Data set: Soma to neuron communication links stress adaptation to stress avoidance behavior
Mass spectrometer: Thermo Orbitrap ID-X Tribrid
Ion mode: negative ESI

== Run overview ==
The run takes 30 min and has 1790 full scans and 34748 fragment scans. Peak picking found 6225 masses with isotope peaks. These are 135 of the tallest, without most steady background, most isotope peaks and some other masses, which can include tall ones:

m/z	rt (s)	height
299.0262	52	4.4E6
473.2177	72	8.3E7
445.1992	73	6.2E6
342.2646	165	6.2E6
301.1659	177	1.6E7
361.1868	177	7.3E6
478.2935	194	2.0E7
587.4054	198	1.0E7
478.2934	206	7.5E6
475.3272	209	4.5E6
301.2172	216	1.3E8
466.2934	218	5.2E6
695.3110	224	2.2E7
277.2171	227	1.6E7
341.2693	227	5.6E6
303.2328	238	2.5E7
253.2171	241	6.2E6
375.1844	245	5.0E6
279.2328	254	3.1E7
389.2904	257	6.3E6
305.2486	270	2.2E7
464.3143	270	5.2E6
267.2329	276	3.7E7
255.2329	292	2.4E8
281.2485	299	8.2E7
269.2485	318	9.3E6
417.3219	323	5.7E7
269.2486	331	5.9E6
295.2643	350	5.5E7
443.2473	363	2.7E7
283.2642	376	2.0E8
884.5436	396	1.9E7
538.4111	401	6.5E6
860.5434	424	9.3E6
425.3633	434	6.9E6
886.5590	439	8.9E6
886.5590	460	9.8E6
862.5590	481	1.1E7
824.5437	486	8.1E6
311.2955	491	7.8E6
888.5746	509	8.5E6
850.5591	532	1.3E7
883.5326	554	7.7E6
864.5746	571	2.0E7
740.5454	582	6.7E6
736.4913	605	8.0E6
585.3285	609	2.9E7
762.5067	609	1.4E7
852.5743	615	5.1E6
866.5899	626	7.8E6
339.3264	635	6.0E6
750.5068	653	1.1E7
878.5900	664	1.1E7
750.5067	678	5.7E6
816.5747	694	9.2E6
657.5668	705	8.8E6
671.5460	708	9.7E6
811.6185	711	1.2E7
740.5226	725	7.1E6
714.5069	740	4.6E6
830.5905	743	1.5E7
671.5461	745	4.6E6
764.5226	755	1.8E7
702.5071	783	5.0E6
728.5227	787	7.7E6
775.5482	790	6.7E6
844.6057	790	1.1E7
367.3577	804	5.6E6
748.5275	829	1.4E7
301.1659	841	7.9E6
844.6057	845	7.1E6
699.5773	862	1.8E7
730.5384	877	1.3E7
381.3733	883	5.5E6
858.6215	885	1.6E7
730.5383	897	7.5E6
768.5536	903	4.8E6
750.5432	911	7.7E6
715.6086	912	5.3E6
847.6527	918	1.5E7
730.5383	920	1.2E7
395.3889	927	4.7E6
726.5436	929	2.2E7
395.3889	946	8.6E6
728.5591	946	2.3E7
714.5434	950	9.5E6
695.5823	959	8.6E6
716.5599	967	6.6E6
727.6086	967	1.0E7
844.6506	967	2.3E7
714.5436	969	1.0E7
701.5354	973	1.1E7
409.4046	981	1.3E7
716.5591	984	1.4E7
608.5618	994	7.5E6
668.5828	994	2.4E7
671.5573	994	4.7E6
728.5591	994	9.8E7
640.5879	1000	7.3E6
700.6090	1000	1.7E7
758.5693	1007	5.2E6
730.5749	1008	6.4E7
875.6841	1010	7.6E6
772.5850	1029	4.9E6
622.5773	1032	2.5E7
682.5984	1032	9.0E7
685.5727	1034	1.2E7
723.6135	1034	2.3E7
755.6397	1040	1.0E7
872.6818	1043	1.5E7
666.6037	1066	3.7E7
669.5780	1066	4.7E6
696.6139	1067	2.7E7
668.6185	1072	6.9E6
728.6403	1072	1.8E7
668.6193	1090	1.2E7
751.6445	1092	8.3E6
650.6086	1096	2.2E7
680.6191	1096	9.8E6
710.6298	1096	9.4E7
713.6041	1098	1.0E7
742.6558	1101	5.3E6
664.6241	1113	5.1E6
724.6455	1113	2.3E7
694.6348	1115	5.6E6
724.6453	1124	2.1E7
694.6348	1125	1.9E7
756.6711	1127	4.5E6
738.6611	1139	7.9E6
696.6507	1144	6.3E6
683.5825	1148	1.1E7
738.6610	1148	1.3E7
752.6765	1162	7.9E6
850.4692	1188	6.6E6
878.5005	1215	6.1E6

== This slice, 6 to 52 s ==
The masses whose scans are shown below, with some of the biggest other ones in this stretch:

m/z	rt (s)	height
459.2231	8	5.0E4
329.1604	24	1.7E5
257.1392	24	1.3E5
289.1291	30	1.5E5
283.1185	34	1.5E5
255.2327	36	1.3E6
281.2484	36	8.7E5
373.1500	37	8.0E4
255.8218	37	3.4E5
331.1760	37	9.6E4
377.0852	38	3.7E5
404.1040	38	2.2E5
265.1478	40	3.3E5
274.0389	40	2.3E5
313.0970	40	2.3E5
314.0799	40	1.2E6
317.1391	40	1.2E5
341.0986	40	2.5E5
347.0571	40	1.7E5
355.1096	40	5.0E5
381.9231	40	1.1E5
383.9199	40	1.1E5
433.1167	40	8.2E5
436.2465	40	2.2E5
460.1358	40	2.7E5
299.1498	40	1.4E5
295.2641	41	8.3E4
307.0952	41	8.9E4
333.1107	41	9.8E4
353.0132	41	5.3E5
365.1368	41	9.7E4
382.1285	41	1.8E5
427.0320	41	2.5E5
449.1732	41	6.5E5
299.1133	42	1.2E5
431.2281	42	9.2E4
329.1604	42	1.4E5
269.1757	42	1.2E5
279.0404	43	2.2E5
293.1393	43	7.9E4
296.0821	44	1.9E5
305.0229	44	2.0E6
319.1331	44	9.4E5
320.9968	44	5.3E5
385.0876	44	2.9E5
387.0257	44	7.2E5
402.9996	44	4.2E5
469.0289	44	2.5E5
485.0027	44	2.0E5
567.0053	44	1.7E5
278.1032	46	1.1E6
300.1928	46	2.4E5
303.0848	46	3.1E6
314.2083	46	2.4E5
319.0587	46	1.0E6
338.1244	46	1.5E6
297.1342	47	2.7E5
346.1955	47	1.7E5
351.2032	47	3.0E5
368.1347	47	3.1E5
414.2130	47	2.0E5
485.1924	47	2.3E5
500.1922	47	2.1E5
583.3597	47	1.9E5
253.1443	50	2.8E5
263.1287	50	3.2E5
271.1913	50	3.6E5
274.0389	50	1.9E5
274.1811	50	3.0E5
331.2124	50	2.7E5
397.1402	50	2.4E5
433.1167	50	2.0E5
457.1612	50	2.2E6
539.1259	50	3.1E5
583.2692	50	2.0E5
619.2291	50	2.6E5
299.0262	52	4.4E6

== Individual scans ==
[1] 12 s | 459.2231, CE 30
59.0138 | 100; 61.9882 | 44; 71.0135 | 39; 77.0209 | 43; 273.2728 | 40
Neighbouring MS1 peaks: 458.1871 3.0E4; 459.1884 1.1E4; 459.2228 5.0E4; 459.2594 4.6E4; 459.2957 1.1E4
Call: Ion formula C22H35O10-; adduct and structure open. (p = 0.91).
Assigned peaks: 59.0138 = C2H3O2-; 71.0135 = C3H3O2-

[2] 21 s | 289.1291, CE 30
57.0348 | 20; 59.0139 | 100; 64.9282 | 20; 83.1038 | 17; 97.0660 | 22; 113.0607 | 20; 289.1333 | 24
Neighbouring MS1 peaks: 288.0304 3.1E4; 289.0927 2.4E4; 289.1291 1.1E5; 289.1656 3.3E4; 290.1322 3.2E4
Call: Tentative composition C13H21O7-. (p = 0.82).
Assigned peaks: 57.0348 = C3H5O-; 59.0139 = C2H3O2-; 97.0660 = C6H9O-; 113.0607 = C6H9O2-

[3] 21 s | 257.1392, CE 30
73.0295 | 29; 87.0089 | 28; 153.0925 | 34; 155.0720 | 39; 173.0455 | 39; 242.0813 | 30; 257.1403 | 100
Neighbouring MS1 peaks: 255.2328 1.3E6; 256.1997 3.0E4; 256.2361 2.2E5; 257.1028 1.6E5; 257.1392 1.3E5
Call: Tentative composition C13H21O5-. (p = 0.69) The spectrum may be mixed.
Assigned peaks: 73.0295 = C3H5O2-; 87.0089 = C3H3O3-; 153.0925 = C9H13O2-; 155.0720 = C8H11O3-; 173.0455 = C7H9O5- loss of C6H12; 257.1403 = C13H21O5- precursor

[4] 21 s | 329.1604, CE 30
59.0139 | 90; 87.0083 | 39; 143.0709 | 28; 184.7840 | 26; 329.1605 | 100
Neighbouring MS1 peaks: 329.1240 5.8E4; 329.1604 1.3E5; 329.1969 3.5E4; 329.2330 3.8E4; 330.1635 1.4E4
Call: Tentative composition C16H25O7-. A better scan would help confirm this. (p = 0.83).
Assigned peaks: 59.0139 = C2H3O2-; 87.0083 = C3H3O3-; 143.0709 = C7H11O3-; 329.1605 = C16H25O7- precursor

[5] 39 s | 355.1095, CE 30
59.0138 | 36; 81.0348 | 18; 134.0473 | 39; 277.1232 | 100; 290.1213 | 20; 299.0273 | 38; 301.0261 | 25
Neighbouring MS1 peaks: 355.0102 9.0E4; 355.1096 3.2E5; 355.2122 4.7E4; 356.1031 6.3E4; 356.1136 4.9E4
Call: C13H24ClN2O5S-; most likely C13H24N2O5S as [M+Cl]-. No structure assigned. (p = 0.93). Class: Carboxylic acids and derivatives. This ion alone may not settle the call.
Assigned peaks: 59.0138 = C2H3O2-; 81.0348 = C5H5O-; 277.1232 = C11H21N2O4S- loss of C2H3ClO

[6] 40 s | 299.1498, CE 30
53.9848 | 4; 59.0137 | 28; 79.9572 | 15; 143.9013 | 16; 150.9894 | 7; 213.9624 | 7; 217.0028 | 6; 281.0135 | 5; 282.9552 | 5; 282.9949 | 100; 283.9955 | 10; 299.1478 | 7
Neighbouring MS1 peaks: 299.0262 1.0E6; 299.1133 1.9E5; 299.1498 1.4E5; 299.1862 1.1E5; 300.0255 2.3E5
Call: Tentative composition C15H23O6-. This ion alone may not settle the call. The spectrum may be mixed.

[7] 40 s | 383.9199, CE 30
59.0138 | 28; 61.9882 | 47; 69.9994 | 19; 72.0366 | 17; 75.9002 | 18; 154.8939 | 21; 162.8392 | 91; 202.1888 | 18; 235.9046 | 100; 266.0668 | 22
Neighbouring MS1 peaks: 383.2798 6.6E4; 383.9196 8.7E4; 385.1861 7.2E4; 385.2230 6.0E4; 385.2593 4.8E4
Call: Likely inorganic or metal-containing ion. (p = 0.80) The spectrum may be mixed.

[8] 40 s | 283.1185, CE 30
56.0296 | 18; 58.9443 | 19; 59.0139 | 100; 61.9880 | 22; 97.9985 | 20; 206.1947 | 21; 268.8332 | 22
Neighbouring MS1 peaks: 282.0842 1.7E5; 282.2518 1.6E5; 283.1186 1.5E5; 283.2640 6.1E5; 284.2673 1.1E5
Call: Tentative composition C14H19O6-. A better scan would help confirm this. The spectrum may be mixed.

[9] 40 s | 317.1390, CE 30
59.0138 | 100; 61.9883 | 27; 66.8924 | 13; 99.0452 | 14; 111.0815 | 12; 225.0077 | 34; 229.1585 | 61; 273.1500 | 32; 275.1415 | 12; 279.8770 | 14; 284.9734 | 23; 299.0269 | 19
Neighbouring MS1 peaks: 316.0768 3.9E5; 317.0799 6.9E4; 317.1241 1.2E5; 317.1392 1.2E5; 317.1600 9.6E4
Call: Tentative composition C18H21O5-. A better scan would help confirm this. The spectrum may be mixed.

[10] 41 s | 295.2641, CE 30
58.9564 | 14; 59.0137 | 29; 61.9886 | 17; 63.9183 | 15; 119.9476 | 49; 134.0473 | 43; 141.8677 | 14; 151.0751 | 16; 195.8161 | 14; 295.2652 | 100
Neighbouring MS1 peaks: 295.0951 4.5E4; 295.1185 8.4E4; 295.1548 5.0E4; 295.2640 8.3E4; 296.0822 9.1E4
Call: Tentative composition C19H35O2-. A better scan would help confirm this. The spectrum may be mixed.

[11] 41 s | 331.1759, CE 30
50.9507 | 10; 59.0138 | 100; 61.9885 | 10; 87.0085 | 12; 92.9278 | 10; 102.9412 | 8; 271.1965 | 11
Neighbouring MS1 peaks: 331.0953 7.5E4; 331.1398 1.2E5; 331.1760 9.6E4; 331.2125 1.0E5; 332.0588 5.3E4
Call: Tentative composition C16H27O7-. (p = 0.72) The spectrum may be mixed.
Assigned peaks: 59.0138 = C2H3O2-; 87.0085 = C3H3O3-

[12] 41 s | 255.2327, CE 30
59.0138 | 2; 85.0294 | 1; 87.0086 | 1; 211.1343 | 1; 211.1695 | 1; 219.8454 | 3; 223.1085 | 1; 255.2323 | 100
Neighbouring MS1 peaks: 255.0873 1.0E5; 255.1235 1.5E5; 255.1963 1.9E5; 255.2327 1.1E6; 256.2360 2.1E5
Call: Ion formula C16H31O2-; adduct and structure open.

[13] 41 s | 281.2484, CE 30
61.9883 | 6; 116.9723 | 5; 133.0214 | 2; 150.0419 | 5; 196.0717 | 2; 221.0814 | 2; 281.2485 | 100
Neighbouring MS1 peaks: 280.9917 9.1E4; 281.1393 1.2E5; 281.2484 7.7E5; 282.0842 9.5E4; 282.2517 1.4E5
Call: Tentative composition C18H33O2-. A better scan would help confirm this.

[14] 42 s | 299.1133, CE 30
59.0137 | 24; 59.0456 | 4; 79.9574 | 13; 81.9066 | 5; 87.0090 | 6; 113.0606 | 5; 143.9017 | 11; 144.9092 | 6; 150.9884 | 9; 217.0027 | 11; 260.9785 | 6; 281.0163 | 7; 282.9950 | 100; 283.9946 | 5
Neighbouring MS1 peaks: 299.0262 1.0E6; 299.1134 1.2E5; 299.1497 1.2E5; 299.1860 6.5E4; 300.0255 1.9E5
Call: Tentative composition C14H19O7-. This ion alone may not settle the call. The spectrum may be mixed.

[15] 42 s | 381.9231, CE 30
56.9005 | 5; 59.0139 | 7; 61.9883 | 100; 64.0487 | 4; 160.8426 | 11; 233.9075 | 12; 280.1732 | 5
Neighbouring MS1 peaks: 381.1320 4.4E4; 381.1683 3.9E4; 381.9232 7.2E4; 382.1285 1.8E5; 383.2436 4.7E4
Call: Formula candidates: C13H6BrClN3O4- 0.11. The spectrum may be mixed.

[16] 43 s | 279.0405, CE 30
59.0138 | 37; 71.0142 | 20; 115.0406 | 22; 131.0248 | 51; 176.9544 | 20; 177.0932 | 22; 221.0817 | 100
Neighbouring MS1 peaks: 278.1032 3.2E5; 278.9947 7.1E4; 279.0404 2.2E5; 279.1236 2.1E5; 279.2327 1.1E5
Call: Unassigned. The spectrum may be mixed.

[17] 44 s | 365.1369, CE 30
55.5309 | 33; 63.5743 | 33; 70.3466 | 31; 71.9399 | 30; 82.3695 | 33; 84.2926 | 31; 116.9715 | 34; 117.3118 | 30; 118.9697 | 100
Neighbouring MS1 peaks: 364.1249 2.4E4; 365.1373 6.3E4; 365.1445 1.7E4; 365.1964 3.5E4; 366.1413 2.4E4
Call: Tentative composition C16H26ClO7-. This ion alone may not settle the call. Some main peaks are unassigned, so the spectrum may be mixed. The spectrum may be mixed.

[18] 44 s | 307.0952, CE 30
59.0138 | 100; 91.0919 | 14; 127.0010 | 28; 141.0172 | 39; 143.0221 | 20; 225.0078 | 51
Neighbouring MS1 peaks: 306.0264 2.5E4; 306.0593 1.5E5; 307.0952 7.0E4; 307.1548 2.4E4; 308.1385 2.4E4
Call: Tentative composition C13H20ClO6-. This ion alone may not settle the call. Some main peaks are unassigned, so the spectrum may be mixed. The spectrum may be mixed.

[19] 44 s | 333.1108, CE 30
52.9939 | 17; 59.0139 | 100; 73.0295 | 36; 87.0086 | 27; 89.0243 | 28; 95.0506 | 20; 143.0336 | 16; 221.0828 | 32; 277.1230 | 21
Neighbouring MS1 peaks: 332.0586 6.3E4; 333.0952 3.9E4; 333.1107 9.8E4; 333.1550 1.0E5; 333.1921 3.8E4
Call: Tentative composition C15H22ClO6-. This ion alone may not settle the call. (p = 0.68) The spectrum may be mixed.
Assigned peaks: 59.0139 = C2H3O2-; 73.0295 = C3H5O2-; 87.0086 = C3H3O3-; 89.0243 = C3H5O3-; 95.0506 = C6H7O-; 221.0828 = C12H13O4-

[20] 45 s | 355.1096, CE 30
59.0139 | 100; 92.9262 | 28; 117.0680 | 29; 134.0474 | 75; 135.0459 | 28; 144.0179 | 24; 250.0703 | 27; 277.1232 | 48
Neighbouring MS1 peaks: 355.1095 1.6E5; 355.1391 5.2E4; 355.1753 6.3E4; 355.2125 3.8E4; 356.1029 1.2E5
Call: C13H24ClN2O5S-; most likely C13H24N2O5S as [M+Cl]-. No structure assigned. This ion alone may not settle the call. (p = 0.93).
Assigned peaks: 59.0139 = C2H3O2-; 135.0459 = C8H7O2-; 144.0179 = C4H4N2O4-•; 277.1232 = C11H21N2O4S- loss of C2H3ClO

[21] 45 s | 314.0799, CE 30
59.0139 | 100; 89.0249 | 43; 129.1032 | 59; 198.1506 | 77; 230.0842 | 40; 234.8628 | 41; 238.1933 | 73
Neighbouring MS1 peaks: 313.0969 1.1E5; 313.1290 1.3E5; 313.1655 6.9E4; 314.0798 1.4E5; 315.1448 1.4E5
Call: Tentative composition C14H17ClNO5-. This ion alone may not settle the call. Some main peaks are unassigned, so the spectrum may be mixed. The spectrum may be mixed.

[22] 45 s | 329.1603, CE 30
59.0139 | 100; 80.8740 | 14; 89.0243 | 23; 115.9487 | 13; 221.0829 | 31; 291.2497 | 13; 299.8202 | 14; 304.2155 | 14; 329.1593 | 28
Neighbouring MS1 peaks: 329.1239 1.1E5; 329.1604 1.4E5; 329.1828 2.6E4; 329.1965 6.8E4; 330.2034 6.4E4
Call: Tentative composition C16H25O7-. A better scan would help confirm this. (p = 0.82) The spectrum may be mixed.
Assigned peaks: 59.0139 = C2H3O2-; 89.0243 = C3H5O3-; 329.1593 = C16H25O7- precursor

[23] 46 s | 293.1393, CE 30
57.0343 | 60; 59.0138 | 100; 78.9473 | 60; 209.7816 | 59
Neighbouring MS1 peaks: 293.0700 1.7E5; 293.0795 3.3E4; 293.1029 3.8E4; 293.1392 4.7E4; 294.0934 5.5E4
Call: Tentative composition C16H21O5-. (p = 0.87) The spectrum may be mixed.
Assigned peaks: 57.0343 = C3H5O-; 59.0138 = C2H3O2-

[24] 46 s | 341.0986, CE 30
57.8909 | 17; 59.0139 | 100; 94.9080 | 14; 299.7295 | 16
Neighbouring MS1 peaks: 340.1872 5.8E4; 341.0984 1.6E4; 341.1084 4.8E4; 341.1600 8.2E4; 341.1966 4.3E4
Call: Tentative composition C14H17N2O8-. A better scan would help confirm this. (p = 0.84) The spectrum may be mixed.
Assigned peaks: 59.0139 = C2H3O2-

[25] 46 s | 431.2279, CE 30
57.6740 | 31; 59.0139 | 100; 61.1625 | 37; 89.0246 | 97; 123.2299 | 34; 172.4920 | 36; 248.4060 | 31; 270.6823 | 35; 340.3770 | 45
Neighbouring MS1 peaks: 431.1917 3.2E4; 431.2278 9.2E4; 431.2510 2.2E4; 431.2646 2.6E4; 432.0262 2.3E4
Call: Tentative composition C21H35O9-. Some main peaks are unassigned, so the spectrum may be mixed. The spectrum may be mixed.

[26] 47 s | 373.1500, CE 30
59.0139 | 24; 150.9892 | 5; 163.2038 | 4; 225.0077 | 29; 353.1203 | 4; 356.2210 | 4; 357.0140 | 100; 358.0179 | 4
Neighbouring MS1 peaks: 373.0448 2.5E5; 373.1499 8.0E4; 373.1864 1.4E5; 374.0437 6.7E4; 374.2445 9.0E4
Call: Tentative composition C17H25O9-. A better scan would help confirm this. Some main peaks are unassigned, so the spectrum may be mixed. The spectrum may be mixed.

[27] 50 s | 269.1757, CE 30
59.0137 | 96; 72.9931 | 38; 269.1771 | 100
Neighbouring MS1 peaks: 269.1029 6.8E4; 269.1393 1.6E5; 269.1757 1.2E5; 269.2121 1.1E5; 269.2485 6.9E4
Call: Ion formula C15H25O4-; adduct and structure open. (p = 0.98).
Assigned peaks: 59.0137 = C2H3O2-; 72.9931 = C2HO3-; 269.1771 = C15H25O4- precursor

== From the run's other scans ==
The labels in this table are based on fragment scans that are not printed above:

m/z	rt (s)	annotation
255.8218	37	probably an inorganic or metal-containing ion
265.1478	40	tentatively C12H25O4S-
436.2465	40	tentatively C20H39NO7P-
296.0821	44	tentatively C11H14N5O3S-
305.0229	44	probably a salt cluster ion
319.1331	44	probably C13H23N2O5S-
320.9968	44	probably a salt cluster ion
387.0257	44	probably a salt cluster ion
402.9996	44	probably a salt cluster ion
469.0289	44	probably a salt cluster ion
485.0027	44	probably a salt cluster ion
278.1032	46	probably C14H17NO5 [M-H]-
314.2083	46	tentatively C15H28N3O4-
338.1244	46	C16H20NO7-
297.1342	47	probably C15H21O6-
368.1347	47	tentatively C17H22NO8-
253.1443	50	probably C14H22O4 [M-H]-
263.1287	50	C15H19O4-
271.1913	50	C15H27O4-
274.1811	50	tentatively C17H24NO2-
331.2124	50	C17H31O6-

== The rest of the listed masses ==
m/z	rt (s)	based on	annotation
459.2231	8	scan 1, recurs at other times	C22H35O10- (perhaps background, or a peak's tail)
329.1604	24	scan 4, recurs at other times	tentatively C16H25O7- (perhaps background, or a peak's tail)
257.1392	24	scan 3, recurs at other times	tentatively C13H21O5- (the spectrum may be mixed) (perhaps background, or a peak's tail)
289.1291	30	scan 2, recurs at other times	tentatively C13H21O7- (perhaps background, or a peak's tail)
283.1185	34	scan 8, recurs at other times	tentatively C14H19O6- (the spectrum may be mixed) (perhaps background, or a peak's tail)
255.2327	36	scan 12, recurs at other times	probably C16H31O2- (perhaps background, or a peak's tail)
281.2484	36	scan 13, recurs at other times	tentatively C18H33O2- (perhaps background, or a peak's tail)
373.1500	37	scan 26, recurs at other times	tentatively C17H25O9- (the spectrum may be mixed) (perhaps background, or a peak's tail)
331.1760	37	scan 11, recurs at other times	tentatively C16H27O7- (the spectrum may be mixed) (perhaps background, or a peak's tail)
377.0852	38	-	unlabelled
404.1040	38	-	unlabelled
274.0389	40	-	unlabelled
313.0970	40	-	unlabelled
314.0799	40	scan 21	tentatively C14H17ClNO5- (the spectrum may be mixed)
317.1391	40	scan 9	tentatively C18H21O5- (the spectrum may be mixed)
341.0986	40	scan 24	tentatively C14H17N2O8- (the spectrum may be mixed)
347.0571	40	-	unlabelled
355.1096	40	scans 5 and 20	probably C13H24N2O5S [M+Cl]-
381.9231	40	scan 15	unlabelled
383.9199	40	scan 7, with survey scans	probably an isotope peak of 381.9231
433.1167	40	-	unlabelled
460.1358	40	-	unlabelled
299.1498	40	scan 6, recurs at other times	tentatively C15H23O6- (the spectrum may be mixed) (perhaps background, or a peak's tail)
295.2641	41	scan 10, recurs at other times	tentatively C19H35O2- (the spectrum may be mixed) (perhaps background, or a peak's tail)
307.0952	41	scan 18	tentatively C13H20ClO6- (the spectrum may be mixed)
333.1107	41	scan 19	tentatively C15H22ClO6- (the spectrum may be mixed)
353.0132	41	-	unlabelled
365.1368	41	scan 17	tentatively C16H26ClO7- (the spectrum may be mixed)
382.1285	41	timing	probably [M+NO3]- of the molecule that gives 355.1096 (C13H24N2O5S)
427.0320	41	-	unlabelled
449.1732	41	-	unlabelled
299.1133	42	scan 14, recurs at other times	tentatively C14H19O7- (the spectrum may be mixed) (perhaps background, or a peak's tail)
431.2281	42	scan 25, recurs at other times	tentatively C21H35O9- (the spectrum may be mixed) (perhaps background, or a peak's tail)
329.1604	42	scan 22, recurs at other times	tentatively C16H25O7- (the spectrum may be mixed) (perhaps background, or a peak's tail)
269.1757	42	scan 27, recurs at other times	C15H25O4- (perhaps background, or a peak's tail)
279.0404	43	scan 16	unlabelled
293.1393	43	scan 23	tentatively C16H21O5- (the spectrum may be mixed)
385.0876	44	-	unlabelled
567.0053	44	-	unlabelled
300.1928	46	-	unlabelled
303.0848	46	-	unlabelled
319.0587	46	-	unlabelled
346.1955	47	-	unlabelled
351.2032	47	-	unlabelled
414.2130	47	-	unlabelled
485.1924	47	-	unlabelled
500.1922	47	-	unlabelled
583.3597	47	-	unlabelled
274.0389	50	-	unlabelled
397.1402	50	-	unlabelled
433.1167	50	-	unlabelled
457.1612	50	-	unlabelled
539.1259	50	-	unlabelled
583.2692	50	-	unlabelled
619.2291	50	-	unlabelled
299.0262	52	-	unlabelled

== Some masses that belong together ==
- At 40 s, 2 masses probably come from one molecule, C13H24N2O5S: 355.1096 [M+Cl]- and 382.1285 [M+NO3]-.